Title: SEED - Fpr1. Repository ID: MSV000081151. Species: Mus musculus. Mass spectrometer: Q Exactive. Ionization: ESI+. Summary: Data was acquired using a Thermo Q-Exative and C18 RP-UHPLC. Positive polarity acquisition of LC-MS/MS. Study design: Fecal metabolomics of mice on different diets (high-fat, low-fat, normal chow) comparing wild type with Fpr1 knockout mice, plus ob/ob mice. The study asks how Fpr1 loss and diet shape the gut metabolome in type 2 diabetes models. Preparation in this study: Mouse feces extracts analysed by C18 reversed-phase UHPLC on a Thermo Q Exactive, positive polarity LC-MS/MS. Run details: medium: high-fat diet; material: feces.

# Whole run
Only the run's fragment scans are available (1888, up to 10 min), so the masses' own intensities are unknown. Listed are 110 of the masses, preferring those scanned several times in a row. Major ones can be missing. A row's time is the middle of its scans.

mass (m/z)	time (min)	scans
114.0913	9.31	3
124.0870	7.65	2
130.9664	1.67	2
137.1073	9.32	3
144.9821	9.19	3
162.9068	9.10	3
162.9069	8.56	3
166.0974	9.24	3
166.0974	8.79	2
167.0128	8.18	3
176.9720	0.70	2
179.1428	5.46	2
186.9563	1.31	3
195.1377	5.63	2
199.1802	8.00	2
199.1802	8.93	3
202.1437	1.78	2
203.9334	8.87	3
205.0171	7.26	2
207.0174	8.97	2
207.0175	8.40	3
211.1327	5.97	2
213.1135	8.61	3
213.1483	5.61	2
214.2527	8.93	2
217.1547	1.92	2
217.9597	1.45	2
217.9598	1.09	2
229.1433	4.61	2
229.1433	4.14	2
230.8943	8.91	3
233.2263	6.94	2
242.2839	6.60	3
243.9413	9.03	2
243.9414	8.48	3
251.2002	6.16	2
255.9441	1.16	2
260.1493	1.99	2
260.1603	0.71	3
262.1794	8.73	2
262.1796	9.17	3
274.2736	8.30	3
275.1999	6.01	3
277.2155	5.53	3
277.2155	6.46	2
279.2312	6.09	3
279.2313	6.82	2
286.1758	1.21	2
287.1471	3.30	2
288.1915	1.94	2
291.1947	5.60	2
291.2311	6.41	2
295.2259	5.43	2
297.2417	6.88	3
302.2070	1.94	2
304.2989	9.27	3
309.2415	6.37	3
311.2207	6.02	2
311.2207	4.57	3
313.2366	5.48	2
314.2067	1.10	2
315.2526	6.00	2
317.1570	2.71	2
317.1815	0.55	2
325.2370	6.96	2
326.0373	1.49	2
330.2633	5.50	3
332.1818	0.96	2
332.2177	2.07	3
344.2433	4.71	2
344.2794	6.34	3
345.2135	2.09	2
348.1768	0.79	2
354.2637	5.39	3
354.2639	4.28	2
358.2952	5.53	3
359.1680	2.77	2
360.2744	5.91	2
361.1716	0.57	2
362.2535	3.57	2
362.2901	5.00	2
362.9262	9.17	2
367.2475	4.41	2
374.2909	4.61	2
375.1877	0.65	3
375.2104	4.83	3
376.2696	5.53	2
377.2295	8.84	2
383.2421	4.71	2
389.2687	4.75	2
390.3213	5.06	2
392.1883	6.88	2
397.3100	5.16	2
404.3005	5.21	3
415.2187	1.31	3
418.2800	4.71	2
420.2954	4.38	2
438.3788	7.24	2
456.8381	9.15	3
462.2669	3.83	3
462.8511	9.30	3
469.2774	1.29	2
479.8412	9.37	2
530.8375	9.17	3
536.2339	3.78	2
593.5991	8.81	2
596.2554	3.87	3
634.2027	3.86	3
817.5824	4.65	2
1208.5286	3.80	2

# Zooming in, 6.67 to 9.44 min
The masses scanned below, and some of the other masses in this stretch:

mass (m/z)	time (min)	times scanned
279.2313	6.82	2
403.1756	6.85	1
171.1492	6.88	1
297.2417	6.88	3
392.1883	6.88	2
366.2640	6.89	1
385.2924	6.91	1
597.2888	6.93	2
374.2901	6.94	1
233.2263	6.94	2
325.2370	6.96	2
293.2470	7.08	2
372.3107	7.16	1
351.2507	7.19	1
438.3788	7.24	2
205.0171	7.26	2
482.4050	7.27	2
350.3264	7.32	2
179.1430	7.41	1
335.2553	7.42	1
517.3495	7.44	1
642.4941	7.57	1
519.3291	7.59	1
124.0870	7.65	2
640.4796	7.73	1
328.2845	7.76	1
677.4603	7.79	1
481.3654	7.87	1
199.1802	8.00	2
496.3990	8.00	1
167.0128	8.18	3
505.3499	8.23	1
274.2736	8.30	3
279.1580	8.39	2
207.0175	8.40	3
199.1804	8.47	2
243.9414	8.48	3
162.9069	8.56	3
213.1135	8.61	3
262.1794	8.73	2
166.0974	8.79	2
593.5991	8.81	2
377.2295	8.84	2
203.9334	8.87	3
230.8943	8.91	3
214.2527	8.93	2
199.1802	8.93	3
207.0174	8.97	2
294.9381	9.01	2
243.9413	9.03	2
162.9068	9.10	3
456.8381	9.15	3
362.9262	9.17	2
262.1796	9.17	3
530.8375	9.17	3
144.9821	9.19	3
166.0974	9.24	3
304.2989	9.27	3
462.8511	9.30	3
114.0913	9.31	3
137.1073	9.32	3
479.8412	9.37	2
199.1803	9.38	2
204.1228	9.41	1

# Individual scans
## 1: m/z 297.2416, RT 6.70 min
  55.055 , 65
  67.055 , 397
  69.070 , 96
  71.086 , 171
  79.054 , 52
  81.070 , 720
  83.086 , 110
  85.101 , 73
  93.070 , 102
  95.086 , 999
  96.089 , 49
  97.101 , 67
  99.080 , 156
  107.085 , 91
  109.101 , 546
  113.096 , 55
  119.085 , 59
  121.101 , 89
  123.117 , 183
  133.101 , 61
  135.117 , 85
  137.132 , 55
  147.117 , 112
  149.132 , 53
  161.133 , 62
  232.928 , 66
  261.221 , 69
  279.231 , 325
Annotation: A weak lead: FA 18:1;O2, C18H34O4, [M+H-H2O]+.
Annotated peaks: m/z 55.055 C4H7+; m/z 67.055 C5H7+; m/z 69.070 C5H9+; m/z 71.086 C5H11+; m/z 79.054 C6H7+; m/z 81.070 C6H9+; m/z 83.086 C6H11+; m/z 85.101 C6H13+; m/z 93.070 C7H9+; m/z 95.086 C7H11+; m/z 97.101 C7H13+; m/z 99.080 C6H11O+ loss of C12H22O2; m/z 107.085 C8H11+ loss of C10H22O3; m/z 109.101 C8H13+ loss of C10H20O3; m/z 113.096 C7H13O+ loss of C11H20O2; m/z 119.085 C9H11+; m/z 121.101 C9H13+ loss of C9H20O3; m/z 123.117 C9H15+ loss of C9H18O3; m/z 133.101 C10H13+; m/z 135.117 C10H15+ loss of C8H18O3; m/z 137.132 C10H17+ loss of C8H16O3; m/z 147.117 C11H15+; m/z 149.132 C11H17+ loss of C7H16O3; m/z 161.133 C12H17+; m/z 261.221 C18H29O+ loss of 2 H2O; m/z 279.231 C18H31O2+ loss of H2O

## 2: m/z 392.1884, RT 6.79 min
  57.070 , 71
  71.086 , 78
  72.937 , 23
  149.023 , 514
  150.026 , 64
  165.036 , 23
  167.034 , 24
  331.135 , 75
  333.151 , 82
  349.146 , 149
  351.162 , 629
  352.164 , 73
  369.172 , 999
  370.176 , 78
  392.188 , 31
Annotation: By mass alone: 71.086 C5H11+, 57.070 C4H9+. No formula scored well. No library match.

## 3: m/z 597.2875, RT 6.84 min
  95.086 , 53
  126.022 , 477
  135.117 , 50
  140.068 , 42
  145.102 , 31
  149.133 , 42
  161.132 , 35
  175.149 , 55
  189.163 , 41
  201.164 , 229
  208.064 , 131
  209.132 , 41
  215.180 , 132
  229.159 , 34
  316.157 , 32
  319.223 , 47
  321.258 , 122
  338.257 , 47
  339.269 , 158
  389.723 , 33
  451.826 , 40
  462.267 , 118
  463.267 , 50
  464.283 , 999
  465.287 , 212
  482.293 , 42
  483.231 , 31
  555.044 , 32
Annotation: Likely Taurochenodeoxycholic acid 3-sulfate, CC(CCC(=O)NCCS(=O)(=O)O)C1CCC2C3C(O)CC4CC(OS(=O)(=O)O)CCC4(C)C3CCC12C or a close isomer (C26H45NO9S2, [M+NH4]+).
Annotated peaks: m/z 95.086 C7H11+; m/z 126.022 C2H8NO3S+; m/z 135.117 C10H15+; m/z 149.133 C11H17+; m/z 175.149 C13H19+; m/z 189.163 C14H21+; m/z 201.164 C15H21+; m/z 208.064 C7H14NO4S+; m/z 215.180 C16H23+; m/z 339.269 C24H35O+; m/z 462.267 C22H40NO9+ loss of C4H9NS2; m/z 464.283 C22H42NO9+ loss of C4H7NS2
Ranked candidates for C26H45NO9S2 [M+NH4]+: Taurochenodeoxycholic acid 3-sulfate, CC(CCC(=O)NCCS(=O)(=O)O)C1CCC2C3C(O)CC4CC(OS(=O)(=O)O)CCC4(C)C3CCC12C (0.18); Taurochenodeoxycholic acid 7-sulfate, CC(CCC(=O)NCCS(=O)(=O)O)C1CCC2C3C(OS(=O)(=O)O)CC4CC(O)CCC4(C)C3CCC12C (0.12); taurodeoxycholic acid 3-sulfate, CC(CCC(=O)NCCS(=O)(=O)O)C1CCC2C3CCC4CC(OS(=O)(=O)O)CCC4(C)C3CC(O)C12C (0.09); none of these (0.61)

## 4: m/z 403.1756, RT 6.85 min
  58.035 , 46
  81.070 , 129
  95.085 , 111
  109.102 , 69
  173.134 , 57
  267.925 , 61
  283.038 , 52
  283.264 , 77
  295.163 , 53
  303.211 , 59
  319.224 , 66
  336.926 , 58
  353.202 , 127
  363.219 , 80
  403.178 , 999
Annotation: Ion formula probably C22H27O7+. This spectrum alone may not be enough to confirm it.

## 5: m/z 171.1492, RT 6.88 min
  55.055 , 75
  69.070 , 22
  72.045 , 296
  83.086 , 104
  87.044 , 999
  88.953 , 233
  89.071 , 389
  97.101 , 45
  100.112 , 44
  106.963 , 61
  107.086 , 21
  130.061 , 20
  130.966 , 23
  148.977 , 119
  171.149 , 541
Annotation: Ion C9H19N2O+, likely [M+H]+ of C9H18N2O; structure open. Some main peaks are unassigned, so the spectrum may be mixed.

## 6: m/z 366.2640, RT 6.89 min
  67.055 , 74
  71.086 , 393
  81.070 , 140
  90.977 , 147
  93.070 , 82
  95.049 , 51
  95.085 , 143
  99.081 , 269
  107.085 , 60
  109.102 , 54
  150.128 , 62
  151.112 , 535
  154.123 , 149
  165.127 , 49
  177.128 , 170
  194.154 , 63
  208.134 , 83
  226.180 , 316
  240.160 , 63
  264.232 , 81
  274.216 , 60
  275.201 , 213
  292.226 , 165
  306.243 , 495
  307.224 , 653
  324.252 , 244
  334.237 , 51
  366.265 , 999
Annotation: Ion formula C21H36NO4+; adduct and structure open.
Annotated peaks: m/z 67.055 C5H7+; m/z 71.086 C5H11+; m/z 81.070 C6H9+; m/z 93.070 C7H9+; m/z 95.049 C6H7O+; m/z 95.085 C7H11+; m/z 99.081 C6H11O+; m/z 107.085 C8H11+; m/z 109.102 C8H13+; m/z 150.128 C10H16N+; m/z 151.112 C10H15O+; m/z 154.123 C9H16NO+; m/z 165.127 C11H17O+; m/z 177.128 C12H17O+ loss of C9H19NO3; m/z 194.154 C12H20NO+ loss of C9H16O3; m/z 208.134 C12H18NO2+ loss of C9H18O2; m/z 226.180 C13H24NO2+ loss of C8H12O2; m/z 240.160 C13H22NO3+ loss of C8H14O; m/z 264.232 C17H30NO+ loss of C4H6O3; m/z 274.216 C18H28NO+ loss of C3H8O3; m/z 275.201 C18H27O2+ loss of C3H9NO2; m/z 292.226 C18H30NO2+ loss of C3H6O2; m/z 306.243 C19H32NO2+ loss of C2H4O2; m/z 324.252 C19H34NO3+ loss of C2H2O; m/z 334.237 C20H32NO3+ loss of CH4O; m/z 366.265 precursor

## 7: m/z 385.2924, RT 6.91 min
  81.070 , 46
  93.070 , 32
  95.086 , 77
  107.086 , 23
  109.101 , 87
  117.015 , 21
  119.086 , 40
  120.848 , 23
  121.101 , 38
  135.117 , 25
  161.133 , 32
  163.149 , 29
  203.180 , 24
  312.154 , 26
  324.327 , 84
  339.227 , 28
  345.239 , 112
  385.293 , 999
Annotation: Ion formula probably C20H42NaO5+. Another ion of the same compound would help confirm this.
Annotated peaks: m/z 81.070 C6H9+; m/z 93.070 C7H9+; m/z 95.086 C7H11+; m/z 107.086 C8H11+; m/z 109.101 C8H13+; m/z 117.015 C2H6NaO4+; m/z 119.086 C9H11+; m/z 121.101 C9H13+; m/z 135.117 C10H15+; m/z 161.133 C12H17+; m/z 163.149 C12H19+; m/z 203.180 C15H23+; m/z 385.293 precursor

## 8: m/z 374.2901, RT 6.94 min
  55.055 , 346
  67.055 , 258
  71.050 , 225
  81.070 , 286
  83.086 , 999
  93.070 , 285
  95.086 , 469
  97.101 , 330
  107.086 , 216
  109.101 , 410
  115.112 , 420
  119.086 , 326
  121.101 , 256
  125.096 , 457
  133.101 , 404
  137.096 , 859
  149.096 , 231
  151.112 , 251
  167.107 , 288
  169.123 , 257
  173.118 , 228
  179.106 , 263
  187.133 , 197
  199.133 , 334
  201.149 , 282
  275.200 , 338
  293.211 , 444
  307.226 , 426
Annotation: Ion C20H40NO5+, likely [M+NH4]+ of C20H36O5; structure open.
Annotated peaks: m/z 55.055 C4H7+; m/z 67.055 C5H7+; m/z 71.050 C4H7O+; m/z 81.070 C6H9+; m/z 83.086 C6H11+; m/z 93.070 C7H9+; m/z 95.086 C7H11+; m/z 97.101 C7H13+; m/z 107.086 C8H11+; m/z 109.101 C8H13+; m/z 115.112 C7H15O+; m/z 119.086 C9H11+; m/z 121.101 C9H13+; m/z 125.096 C8H13O+; m/z 133.101 C10H13+; m/z 137.096 C9H13O+; m/z 149.096 C10H13O+; m/z 151.112 C10H15O+; m/z 167.107 C10H15O2+; m/z 169.123 C10H17O2+; m/z 179.106 C11H15O2+; m/z 187.133 C10H19O3+ loss of C10H21NO2; m/z 199.133 C11H19O3+ loss of C9H21NO2; m/z 201.149 C11H21O3+ loss of C9H19NO2; m/z 275.200 C18H27O2+; m/z 293.211 C18H29O3+; m/z 307.226 C19H31O3+

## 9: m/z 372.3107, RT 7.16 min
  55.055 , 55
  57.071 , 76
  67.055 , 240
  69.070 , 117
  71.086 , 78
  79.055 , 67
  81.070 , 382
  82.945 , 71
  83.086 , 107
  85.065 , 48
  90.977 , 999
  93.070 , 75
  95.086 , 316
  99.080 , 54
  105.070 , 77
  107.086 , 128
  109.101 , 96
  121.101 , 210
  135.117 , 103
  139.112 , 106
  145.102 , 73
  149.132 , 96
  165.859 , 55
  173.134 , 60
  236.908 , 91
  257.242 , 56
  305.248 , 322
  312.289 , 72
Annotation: Ion formula probably C21H42NO4+.
Annotated peaks: m/z 55.055 C4H7+; m/z 57.071 C4H9+; m/z 67.055 C5H7+; m/z 69.070 C5H9+; m/z 71.086 C5H11+; m/z 79.055 C6H7+; m/z 81.070 C6H9+; m/z 83.086 C6H11+; m/z 85.065 C5H9O+; m/z 93.070 C7H9+; m/z 95.086 C7H11+; m/z 99.080 C6H11O+; m/z 105.070 C8H9+; m/z 107.086 C8H11+; m/z 109.101 C8H13+; m/z 121.101 C9H13+; m/z 135.117 C10H15+; m/z 139.112 C9H15O+; m/z 145.102 C11H13+; m/z 149.132 C11H17+; m/z 305.248 C20H33O2+; m/z 312.289 C19H38NO2+ loss of C2H4O2

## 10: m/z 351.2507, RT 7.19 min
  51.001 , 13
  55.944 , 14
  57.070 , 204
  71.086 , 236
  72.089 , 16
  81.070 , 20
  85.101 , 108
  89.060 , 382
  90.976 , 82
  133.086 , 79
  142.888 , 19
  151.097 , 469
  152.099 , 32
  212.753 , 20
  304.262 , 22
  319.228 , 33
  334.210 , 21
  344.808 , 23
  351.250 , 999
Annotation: Ion C19H36NaO4+, likely [M+Na]+ of C19H36O4; structure open.
Annotated peaks: m/z 57.070 C4H9+; m/z 71.086 C5H11+; m/z 81.070 C6H9+; m/z 85.101 C6H13+; m/z 151.097 C6H15O4+; m/z 351.250 precursor

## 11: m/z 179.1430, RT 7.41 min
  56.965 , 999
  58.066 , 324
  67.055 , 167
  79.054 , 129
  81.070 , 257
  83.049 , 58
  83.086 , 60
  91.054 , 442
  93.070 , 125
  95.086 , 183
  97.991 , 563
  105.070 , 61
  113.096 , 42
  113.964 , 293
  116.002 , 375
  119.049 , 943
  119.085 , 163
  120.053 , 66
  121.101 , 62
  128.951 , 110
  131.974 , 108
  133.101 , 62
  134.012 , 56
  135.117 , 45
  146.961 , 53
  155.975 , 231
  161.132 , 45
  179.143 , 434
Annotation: Ion formula C12H19O+; adduct and structure open.

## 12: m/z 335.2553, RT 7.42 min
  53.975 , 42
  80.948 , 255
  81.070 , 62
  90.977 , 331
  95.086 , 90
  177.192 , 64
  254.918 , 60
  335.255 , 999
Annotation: Ion formula C19H36NaO3+; adduct and structure open. Another ion of the same compound would help confirm this.

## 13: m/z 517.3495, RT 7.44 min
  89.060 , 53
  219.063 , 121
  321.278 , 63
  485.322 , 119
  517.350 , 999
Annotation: Ion formula probably C29H50NaO6+.
Annotated peaks: m/z 219.063 C10H12NaO4+; m/z 485.322 C28H46NaO5+ loss of CH4O; m/z 517.350 precursor

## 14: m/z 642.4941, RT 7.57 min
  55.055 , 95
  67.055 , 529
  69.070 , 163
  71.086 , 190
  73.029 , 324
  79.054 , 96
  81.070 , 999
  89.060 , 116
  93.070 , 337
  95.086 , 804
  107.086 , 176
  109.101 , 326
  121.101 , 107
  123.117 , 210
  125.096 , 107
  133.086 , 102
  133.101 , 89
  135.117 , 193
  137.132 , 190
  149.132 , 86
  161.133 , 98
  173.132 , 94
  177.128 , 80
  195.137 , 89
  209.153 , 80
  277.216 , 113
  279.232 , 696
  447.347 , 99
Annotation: Formula candidates: C36H68NO8+ 0.66. Assuming C36H68NO8+: assigned product ions: 279.232 C18H31O2+, 277.216 C18H29O2+, 209.153 C13H21O2+, 195.137 C12H19O2+, 177.128 C12H17O+, 173.132 C13H17+, 161.133 C12H17+, 149.132 C11H17+, 137.132 C10H17+, 135.117 C10H15+, 133.101 C10H13+, 125.096 C8H13O+, 123.117 C9H15+, 121.101 C9H13+, 109.101 C8H13+, 107.086 C8H11+, 95.086 C7H11+, 93.070 C7H9+, 81.070 C6H9+, 79.054 C6H7+, 73.029 C3H5O2+, 71.086 C5H11+, 69.070 C5H9+, 67.055 C5H7+, 55.055 C4H7+. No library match.

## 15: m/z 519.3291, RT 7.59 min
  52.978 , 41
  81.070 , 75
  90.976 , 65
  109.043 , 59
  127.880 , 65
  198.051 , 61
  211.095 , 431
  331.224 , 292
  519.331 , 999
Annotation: Ion formula probably C28H48NaO7+.
Annotated peaks: m/z 81.070 C6H9+; m/z 211.095 C9H16NaO4+; m/z 331.224 C19H32NaO3+ loss of C9H16O4; m/z 519.331 precursor

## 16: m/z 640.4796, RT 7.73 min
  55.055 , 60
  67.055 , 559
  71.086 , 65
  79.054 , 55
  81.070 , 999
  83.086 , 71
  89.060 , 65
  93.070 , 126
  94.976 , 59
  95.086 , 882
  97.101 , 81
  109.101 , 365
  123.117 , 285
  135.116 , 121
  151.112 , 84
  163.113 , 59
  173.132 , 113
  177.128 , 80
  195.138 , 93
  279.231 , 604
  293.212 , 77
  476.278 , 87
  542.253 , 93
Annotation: By mass alone: 173.132 C13H17+, 135.116 C10H15+, 123.117 C9H15+, 109.101 C8H13+, 97.101 C7H13+, 95.086 C7H11+, 93.070 C7H9+, 89.060 C4H9O2+, 83.086 C6H11+, 81.070 C6H9+, 79.054 C6H7+, 71.086 C5H11+, 67.055 C5H7+, 55.055 C4H7+. Formula candidates: C36H66NO8+ 0.37. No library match.

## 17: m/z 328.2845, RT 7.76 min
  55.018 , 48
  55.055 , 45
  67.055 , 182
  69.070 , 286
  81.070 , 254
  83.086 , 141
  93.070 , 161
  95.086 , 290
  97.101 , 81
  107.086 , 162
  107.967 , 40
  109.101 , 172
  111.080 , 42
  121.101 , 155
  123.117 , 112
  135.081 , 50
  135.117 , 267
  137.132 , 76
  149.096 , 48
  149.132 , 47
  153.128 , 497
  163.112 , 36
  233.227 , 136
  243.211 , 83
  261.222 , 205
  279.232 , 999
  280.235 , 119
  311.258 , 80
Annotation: A weak lead: FA 18:2;O methyl ester, C19H34O3, [M+NH4]+.
Annotated peaks: m/z 55.018 C3H3O+; m/z 55.055 C4H7+; m/z 67.055 C5H7+; m/z 69.070 C5H9+; m/z 81.070 C6H9+; m/z 83.086 C6H11+; m/z 93.070 C7H9+; m/z 95.086 C7H11+; m/z 97.101 C7H13+; m/z 107.086 C8H11+; m/z 109.101 C8H13+; m/z 111.080 C7H11O+; m/z 121.101 C9H13+; m/z 123.117 C9H15+; m/z 135.081 C9H11O+; m/z 135.117 C10H15+; m/z 137.132 C10H17+ loss of C9H21NO3; m/z 149.096 C10H13O+; m/z 149.132 C11H17+; m/z 153.128 C10H17O+ loss of C9H21NO2; m/z 233.227 C17H29+; m/z 243.211 C18H27+; m/z 261.222 C18H29O+; m/z 279.232 C18H31O2+; m/z 311.258 C19H35O3+ loss of NH3

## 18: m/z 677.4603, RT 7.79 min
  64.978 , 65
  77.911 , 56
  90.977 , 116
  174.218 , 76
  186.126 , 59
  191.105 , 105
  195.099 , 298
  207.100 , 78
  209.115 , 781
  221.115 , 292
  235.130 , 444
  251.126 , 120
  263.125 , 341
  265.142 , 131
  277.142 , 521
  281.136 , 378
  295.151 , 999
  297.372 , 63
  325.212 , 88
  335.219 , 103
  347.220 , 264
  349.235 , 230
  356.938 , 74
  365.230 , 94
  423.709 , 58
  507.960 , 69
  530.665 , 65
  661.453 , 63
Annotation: Formula candidates: C37H66NaO9+ 0.12. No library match.

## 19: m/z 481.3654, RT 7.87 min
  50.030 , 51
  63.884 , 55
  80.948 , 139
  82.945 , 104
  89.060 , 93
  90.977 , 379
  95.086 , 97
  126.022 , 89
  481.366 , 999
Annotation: By mass alone: 95.086 C7H11+, 89.060 C4H9O2+. No formula scored well. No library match.

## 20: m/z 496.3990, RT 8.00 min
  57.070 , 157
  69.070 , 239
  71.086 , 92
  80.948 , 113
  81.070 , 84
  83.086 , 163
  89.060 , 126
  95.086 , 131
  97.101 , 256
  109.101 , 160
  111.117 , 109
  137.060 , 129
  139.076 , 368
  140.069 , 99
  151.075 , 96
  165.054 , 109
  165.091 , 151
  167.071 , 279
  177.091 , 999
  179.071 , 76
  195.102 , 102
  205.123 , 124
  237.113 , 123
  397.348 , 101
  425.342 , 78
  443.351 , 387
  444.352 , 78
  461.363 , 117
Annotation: Precursor loses H2O + NH3 to 461.363. Formula candidates: C29H54NO5+ 0.86. Assuming C29H54NO5+: assigned product ions: 461.363 C29H49O4+, 443.351 C29H47O3+, 425.342 C29H45O2+, 397.348 C28H45O+, 237.113 C13H17O4+, 205.123 C13H17O2+, 195.102 C11H15O3+, 179.071 C10H11O3+, 177.091 C11H13O2+, 167.071 C9H11O3+, 165.091 C10H13O2+, 165.054 C9H9O3+, 151.075 C9H11O2+, 139.076 C8H11O2+, 137.060 C8H9O2+, 111.117 C8H15+, 109.101 C8H13+, 97.101 C7H13+, 95.086 C7H11+, 83.086 C6H11+, 81.070 C6H9+, 71.086 C5H11+, 69.070 C5H9+, 57.070 C4H9+. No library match.

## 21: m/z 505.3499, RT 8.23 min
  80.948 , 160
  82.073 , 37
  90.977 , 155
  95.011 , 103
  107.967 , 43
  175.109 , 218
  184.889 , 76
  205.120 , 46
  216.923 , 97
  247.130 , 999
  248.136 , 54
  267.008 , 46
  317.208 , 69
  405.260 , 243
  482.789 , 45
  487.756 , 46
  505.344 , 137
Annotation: Formula candidates: C28H50NaO6+ 0.20. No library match.

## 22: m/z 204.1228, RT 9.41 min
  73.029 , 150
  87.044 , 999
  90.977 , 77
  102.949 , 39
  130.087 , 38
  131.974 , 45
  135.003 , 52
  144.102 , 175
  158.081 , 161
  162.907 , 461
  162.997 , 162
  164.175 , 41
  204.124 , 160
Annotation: Ion formula probably C9H18NO4+.
Annotated peaks: m/z 73.029 C3H5O2+ loss of C6H13NO2; m/z 87.044 C4H7O2+ loss of C5H11NO2; m/z 144.102 C7H14NO2+ loss of C2H4O2; m/z 158.081 C7H12NO3+ loss of C2H6O; m/z 204.124 precursor

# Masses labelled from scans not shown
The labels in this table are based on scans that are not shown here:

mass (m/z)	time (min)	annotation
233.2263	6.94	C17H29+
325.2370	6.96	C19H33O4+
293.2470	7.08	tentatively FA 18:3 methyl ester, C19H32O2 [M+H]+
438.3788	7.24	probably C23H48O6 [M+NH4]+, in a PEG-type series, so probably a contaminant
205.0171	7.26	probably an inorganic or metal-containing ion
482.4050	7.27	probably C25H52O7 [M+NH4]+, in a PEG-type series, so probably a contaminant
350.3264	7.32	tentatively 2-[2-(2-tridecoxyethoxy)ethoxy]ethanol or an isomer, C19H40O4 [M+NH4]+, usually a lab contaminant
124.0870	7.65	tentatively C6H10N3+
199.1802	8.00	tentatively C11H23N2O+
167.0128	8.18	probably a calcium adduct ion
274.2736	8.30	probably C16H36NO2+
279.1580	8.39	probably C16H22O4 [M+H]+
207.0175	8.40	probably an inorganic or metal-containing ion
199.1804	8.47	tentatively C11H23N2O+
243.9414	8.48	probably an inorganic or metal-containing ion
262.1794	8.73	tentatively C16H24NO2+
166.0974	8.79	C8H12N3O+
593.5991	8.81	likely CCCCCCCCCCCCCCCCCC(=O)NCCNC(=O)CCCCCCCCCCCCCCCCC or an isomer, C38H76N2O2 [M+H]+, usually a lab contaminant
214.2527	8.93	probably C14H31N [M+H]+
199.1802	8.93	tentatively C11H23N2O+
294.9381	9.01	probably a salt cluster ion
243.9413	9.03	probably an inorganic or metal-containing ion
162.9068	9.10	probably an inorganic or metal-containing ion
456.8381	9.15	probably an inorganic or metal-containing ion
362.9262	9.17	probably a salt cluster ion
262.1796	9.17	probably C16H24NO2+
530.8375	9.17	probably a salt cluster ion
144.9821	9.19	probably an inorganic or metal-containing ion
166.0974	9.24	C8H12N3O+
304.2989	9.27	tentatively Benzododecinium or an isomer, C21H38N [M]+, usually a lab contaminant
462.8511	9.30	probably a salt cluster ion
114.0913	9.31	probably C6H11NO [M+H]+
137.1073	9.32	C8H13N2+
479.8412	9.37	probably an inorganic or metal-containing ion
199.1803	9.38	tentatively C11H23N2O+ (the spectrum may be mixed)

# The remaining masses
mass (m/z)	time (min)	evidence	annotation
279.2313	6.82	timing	probably [M+H-2H2O]+ of the molecule that gives 297.2417 (tentatively FA 18:1;O2)
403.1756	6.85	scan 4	tentatively C22H27O7+
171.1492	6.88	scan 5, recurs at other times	probably C9H18N2O [M+H]+ (the spectrum may be mixed) (perhaps background, or a peak's tail)
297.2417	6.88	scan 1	tentatively FA 18:1;O2, C18H34O4 [M+H-H2O]+
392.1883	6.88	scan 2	unassigned
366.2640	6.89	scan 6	C21H36NO4+
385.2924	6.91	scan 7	tentatively C20H42NaO5+
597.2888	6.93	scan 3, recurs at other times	likely Taurochenodeoxycholic acid 3-sulfate or an isomer, C26H45NO9S2 [M+NH4]+ (perhaps background, or a peak's tail)
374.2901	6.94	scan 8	probably C20H36O5 [M+NH4]+
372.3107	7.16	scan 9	tentatively C21H42NO4+
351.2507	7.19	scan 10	probably C19H36O4 [M+Na]+
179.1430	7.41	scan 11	probably C12H19O+
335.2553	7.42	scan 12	probably C19H36NaO3+
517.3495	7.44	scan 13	tentatively C29H50NaO6+
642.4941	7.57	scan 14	unassigned
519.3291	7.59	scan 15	tentatively C28H48NaO7+
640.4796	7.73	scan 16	unassigned
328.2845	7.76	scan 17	tentatively FA 18:2;O methyl ester, C19H34O3 [M+NH4]+
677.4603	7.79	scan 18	unassigned
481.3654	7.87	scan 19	unassigned
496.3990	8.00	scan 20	unassigned
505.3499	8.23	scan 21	unassigned
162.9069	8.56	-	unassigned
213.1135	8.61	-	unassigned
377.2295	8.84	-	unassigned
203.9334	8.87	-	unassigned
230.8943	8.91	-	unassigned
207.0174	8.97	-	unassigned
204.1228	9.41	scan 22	tentatively C9H18NO4+

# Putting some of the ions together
- At 6.88 min, 2 masses probably come from one molecule, tentatively FA 18:1;O2 (C18H34O4): 297.2417 [M+H-H2O]+ and 279.2313 [M+H-2H2O]+.